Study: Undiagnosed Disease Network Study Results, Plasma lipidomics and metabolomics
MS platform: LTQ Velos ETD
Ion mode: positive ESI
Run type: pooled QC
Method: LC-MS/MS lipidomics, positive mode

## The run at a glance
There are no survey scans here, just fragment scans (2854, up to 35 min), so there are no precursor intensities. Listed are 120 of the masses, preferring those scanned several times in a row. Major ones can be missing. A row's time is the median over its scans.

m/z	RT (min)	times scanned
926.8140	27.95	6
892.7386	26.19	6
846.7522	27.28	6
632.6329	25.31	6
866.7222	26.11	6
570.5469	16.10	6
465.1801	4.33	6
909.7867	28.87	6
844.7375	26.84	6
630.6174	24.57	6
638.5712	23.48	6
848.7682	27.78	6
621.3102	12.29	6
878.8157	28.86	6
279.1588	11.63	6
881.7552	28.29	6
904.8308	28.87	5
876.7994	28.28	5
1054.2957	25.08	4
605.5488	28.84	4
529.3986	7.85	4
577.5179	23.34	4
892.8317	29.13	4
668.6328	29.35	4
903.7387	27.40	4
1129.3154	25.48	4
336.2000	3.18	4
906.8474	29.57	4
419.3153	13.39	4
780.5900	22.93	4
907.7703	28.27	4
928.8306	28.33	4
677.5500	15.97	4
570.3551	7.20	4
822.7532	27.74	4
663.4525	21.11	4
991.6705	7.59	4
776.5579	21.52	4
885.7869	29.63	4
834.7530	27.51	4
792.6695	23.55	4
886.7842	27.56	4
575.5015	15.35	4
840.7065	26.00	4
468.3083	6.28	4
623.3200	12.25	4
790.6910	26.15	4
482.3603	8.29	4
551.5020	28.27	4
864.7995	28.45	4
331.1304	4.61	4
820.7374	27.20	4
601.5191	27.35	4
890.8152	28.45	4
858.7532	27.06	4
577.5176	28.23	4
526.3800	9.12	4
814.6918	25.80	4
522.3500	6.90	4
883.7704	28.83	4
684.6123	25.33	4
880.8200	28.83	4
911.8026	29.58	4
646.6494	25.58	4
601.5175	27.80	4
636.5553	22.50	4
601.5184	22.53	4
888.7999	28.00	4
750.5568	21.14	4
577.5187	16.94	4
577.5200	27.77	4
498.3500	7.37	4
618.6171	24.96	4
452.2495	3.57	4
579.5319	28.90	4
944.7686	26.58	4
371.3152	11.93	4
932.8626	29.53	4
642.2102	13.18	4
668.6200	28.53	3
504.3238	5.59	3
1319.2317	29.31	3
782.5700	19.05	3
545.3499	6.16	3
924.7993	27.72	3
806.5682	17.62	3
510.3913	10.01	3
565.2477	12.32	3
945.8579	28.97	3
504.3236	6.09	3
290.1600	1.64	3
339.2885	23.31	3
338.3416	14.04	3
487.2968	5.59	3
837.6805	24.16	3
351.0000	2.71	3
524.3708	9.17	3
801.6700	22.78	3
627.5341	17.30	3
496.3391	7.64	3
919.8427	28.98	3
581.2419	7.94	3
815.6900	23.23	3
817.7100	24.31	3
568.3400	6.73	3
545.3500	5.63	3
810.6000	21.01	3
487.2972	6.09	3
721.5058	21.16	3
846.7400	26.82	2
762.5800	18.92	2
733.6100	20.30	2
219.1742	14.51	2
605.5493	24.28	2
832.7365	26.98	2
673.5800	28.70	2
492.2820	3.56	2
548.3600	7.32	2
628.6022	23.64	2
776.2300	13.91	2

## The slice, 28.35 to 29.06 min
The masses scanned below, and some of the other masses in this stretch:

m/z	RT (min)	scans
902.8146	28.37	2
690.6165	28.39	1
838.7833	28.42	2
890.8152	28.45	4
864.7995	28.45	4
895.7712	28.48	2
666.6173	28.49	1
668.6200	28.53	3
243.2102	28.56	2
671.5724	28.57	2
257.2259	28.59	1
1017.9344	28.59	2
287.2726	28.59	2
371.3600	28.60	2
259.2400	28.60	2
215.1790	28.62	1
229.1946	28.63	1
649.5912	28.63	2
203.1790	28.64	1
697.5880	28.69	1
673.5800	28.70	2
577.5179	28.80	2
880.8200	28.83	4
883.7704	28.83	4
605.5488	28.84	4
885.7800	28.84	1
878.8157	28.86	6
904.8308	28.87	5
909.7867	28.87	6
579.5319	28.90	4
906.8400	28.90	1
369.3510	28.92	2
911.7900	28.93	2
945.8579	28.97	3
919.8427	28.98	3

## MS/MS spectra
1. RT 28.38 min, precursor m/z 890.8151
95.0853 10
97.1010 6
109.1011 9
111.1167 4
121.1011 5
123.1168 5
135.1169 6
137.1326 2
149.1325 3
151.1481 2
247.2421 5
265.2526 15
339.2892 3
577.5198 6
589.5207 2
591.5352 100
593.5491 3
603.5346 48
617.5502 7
Lipid: TG 53:2 (C56H104O6, [M+NH4]+).
Assigned peaks: 617.5502: C40H73O4+; 603.5346: C39H71O4+; 591.5352: C38H71O4+; 577.5198: C37H69O4+; 265.2526: C18H33O+; 247.2421: C18H31+; 135.1169: C10H15+; 123.1168: C9H15+; 121.1011: C9H13+; 109.1011: C8H13+; 97.1010: C7H13+; 95.0853: C7H11+

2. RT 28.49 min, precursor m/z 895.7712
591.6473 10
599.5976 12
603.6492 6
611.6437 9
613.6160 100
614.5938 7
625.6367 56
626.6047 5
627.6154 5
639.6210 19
Comes out with scan 1, and the two masses fit one molecule, C56H104O6, as [M+NH4]+ there and [M+Na]+ here. The ion is then C56H104NaO6+.

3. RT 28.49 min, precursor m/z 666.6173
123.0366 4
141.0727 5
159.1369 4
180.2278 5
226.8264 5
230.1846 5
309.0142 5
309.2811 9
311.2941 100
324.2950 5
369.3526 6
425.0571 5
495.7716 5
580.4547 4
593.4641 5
Probably CE 18:2, C45H76O2, as [M+NH4]+. A better scan would help confirm this. (p = 0.88).
Assigned peaks: 369.3526: C27H45+; 311.2941: C20H39O2+

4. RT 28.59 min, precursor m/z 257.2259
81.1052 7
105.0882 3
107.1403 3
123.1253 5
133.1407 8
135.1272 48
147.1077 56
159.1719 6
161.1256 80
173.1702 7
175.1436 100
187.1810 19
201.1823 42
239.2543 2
Ion formula C19H29+; adduct and structure open. A better scan would help confirm this. Much of the strong signal is not assigned to this ion.

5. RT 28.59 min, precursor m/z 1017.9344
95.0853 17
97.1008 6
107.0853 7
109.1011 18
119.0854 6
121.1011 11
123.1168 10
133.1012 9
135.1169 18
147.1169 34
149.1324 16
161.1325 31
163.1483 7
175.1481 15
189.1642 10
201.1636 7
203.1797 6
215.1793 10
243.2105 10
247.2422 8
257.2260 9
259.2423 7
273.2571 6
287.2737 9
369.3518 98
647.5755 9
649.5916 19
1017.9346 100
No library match. Formula: undetermined. By mass alone: 163.1483 C12H19+, 161.1325 C12H17+, 149.1324 C11H17+, 147.1169 C11H15+, 135.1169 C10H15+, 133.1012 C10H13+, 123.1168 C9H15+, 121.1011 C9H13+, 119.0854 C9H11+, 109.1011 C8H13+, 107.0853 C8H11+, 97.1008 C7H13+, 95.0853 C7H11+.

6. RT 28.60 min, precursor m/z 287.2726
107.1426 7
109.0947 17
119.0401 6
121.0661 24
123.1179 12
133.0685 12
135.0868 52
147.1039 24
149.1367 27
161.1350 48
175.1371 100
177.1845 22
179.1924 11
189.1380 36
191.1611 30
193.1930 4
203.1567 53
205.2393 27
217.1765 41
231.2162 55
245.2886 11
Ion formula C21H35+; adduct and structure open. A better scan would help confirm this. Much of the strong signal is not assigned to this ion.

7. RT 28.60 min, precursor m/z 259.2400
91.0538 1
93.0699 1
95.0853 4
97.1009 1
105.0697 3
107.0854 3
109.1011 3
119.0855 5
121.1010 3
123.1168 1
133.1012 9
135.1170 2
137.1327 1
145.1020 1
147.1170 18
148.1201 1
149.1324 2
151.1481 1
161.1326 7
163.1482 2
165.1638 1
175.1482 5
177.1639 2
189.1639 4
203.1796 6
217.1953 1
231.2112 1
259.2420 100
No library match. Formula: undetermined. By mass alone: 149.1324 C11H17+, 123.1168 C9H15+, 121.1010 C9H13+, 109.1011 C8H13+, 107.0854 C8H11+, 105.0697 C8H9+, 95.0853 C7H11+.

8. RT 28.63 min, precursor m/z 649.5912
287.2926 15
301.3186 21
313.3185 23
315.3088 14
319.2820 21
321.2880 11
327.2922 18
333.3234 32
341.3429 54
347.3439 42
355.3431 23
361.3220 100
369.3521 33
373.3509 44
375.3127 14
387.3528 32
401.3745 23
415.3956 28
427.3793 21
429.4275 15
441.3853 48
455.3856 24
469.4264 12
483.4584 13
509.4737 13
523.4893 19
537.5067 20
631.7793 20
Best ion formula, uncertain: C45H77O2+. Much of the strong signal is not assigned to this ion.

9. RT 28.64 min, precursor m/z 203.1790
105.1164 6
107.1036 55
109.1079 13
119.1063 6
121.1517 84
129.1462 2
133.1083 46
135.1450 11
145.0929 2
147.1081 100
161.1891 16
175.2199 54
Best ion formula, uncertain: C15H23+. A better scan would help confirm this. Much of the strong signal is not assigned to this ion.

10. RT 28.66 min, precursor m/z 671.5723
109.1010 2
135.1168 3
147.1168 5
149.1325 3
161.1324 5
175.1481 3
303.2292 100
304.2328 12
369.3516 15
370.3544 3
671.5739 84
Elutes with scan 3, and the two masses fit one molecule, C45H76O2, as [M+NH4]+ there and [M+Na]+ here. Tentative: CE 18:2 (C45H76O2, [M+Na]+). Compound class: cholesteryl ester.
Assigned peaks: 671.5739: C45H76NaO2+ precursor; 369.3516: C27H45+; 303.2292: C18H32NaO2+; 161.1324: C12H17+

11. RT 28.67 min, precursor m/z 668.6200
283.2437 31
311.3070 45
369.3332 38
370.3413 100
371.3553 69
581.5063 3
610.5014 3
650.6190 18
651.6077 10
Best ion formula, uncertain: C41H82NO5+. A better scan would help confirm this.

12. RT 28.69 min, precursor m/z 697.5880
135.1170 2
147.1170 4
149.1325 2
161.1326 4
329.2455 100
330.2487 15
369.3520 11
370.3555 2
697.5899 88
Likely formula C47H78O2 ([M+Na]+, ion C47H78NaO2+). (p = 0.94). Likely class: Steroids and steroid derivatives.
Assigned peaks: 697.5899: C47H78NaO2+ precursor; 369.3520: C27H45+; 329.2455: C20H34NaO2+; 161.1326: C12H17+; 147.1170: C11H15+

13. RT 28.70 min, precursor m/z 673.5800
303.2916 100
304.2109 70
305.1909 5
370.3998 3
Ion formula C45H76NaO2+; adduct and structure open. The selected precursor is its M+2 isotope peak.

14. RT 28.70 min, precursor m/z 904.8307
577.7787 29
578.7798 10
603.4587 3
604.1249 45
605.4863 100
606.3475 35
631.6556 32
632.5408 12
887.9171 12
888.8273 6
Ion formula C57H110NO6+; adduct and structure open. A better scan would help confirm this. Much of the strong signal is not assigned to this ion.

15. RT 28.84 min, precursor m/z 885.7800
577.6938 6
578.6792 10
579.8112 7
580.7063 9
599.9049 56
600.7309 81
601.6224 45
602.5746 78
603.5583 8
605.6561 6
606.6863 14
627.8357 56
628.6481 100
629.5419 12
Best ion formula, uncertain: C55H104NaO6+. The selected precursor is its M+2 isotope peak.

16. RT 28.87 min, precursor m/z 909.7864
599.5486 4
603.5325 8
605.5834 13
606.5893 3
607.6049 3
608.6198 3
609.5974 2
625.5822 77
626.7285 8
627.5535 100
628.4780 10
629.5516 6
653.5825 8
Best ion formula, uncertain: C57H106NaO6+.
Assigned peaks: 653.5825: C42H78NaO3+; 629.5516: C41H73O4+; 627.5535: C38H75O6+; 605.5834: C38H78NaO3+

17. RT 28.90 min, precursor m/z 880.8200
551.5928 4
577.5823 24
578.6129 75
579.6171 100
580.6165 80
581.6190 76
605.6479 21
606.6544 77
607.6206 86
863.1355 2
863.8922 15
Best ion formula, uncertain: C55H108NO6+. The selected precursor is its M+2 isotope peak.

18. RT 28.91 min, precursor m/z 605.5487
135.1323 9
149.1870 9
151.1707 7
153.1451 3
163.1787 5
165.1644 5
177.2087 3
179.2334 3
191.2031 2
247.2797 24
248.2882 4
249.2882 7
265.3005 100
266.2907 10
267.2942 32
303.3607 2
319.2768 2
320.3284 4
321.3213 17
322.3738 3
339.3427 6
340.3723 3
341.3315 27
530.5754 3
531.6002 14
Best ion formula, uncertain: C39H73O4+. A better scan would help confirm this. Much of the strong signal is not assigned to this ion.

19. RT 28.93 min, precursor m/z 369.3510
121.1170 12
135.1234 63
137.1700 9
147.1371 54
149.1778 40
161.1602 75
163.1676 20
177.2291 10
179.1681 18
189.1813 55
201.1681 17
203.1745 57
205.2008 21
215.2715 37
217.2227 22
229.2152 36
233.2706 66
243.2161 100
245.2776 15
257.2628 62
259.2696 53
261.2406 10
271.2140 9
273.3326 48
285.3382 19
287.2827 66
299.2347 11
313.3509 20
Ion formula C27H45+; adduct and structure open. A better scan would help confirm this. Much of the strong signal is not assigned to this ion.

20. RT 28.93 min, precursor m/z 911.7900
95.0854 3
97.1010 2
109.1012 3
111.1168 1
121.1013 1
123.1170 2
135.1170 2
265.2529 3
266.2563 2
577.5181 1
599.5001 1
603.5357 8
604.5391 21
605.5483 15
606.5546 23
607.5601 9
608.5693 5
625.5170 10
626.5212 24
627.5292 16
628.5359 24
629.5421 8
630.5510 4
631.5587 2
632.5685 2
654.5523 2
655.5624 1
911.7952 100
Best ion formula, uncertain: C57H106NaO6+. The selected precursor is its M+2 isotope peak.

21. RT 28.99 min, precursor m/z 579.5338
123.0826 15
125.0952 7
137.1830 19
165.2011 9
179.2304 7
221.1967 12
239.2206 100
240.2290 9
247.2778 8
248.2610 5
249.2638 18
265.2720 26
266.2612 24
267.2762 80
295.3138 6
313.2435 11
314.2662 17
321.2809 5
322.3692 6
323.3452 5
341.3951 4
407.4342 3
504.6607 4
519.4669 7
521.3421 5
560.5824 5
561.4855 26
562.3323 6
Ion formula C37H71O4+; adduct and structure open. A better scan would help confirm this.

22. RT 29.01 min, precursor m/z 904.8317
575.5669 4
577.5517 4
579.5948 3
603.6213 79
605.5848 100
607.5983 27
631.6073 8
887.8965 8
Best ion formula, uncertain: C57H110NO6+.

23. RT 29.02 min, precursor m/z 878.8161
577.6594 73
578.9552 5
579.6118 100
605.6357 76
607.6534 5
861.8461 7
Ion formula C55H108NO6+; adduct and structure open. A better scan would help confirm this.

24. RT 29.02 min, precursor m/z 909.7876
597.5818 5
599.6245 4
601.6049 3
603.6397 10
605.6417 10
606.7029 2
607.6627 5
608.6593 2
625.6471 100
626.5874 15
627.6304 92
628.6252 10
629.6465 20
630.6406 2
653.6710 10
Likely formula C57H106O6 ([M+Na]+, ion C57H106NaO6+). (p = 0.92). Likely class: Glycerolipids. A better scan would help confirm this.
Assigned peaks: 627.6304: C40H83O4+; 625.6471: C41H85O3+; 597.5818: C38H77O4+

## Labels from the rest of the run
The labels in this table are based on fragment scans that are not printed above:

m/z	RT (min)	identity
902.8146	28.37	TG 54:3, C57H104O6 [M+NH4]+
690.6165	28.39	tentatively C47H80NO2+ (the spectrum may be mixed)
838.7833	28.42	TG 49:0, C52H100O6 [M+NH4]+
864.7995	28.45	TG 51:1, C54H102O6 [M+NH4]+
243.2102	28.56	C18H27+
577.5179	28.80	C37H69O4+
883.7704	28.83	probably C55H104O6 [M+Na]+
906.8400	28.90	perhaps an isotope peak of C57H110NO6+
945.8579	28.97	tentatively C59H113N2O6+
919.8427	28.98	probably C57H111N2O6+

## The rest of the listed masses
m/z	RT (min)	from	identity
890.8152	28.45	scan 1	TG 53:2, C56H104O6 [M+NH4]+
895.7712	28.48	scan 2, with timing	probably [M+Na]+ of the molecule that gives 890.8152 (TG 53:2)
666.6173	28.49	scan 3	likely CE 18:2, C45H76O2 [M+NH4]+
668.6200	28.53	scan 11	tentatively C41H82NO5+
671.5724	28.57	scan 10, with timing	probably [M+Na]+ of the molecule that gives 666.6173 (likely CE 18:2)
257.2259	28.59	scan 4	probably C19H29+ (the spectrum may be mixed)
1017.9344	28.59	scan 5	unlabelled
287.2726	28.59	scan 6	probably C21H35+ (the spectrum may be mixed)
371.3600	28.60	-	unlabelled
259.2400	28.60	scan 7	unlabelled
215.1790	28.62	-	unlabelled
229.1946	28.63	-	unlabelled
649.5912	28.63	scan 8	tentatively C45H77O2+ (the spectrum may be mixed)
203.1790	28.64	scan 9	tentatively C15H23+ (the spectrum may be mixed)
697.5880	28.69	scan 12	probably C47H78O2 [M+Na]+
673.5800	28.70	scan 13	perhaps an isotope peak of C45H76NaO2+
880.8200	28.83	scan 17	perhaps an isotope peak of C55H108NO6+
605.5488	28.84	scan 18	tentatively C39H73O4+ (the spectrum may be mixed)
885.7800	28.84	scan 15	perhaps an isotope peak of C55H104NaO6+
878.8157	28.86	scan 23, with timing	probably [M+NH4]+ of the molecule that gives 883.7704 (C55H104O6)
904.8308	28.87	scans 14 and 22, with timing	probably [M+NH4]+ of the molecule that gives 909.7867 (C57H106O6)
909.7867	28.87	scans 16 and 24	probably C57H106O6 [M+Na]+
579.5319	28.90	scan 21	probably C37H71O4+
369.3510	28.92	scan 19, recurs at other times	probably C27H45+ (the spectrum may be mixed) (perhaps background, or a peak's tail)
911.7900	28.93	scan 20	perhaps an isotope peak of C57H106NaO6+

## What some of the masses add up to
- At 28.45 min, 2 masses probably come from one molecule, TG 53:2 (C56H104O6): 890.8152 [M+NH4]+ and 895.7712 [M+Na]+.
- At 28.49 min, 2 masses probably come from one molecule, likely CE 18:2 (C45H76O2): 666.6173 [M+NH4]+ and 671.5724 [M+Na]+.
- At 28.83 min, 2 masses probably come from one molecule, C55H104O6: 883.7704 [M+Na]+ and 878.8157 [M+NH4]+.
- At 28.87 min, 2 masses probably come from one molecule, C57H106O6: 909.7867 [M+Na]+ and 904.8308 [M+NH4]+.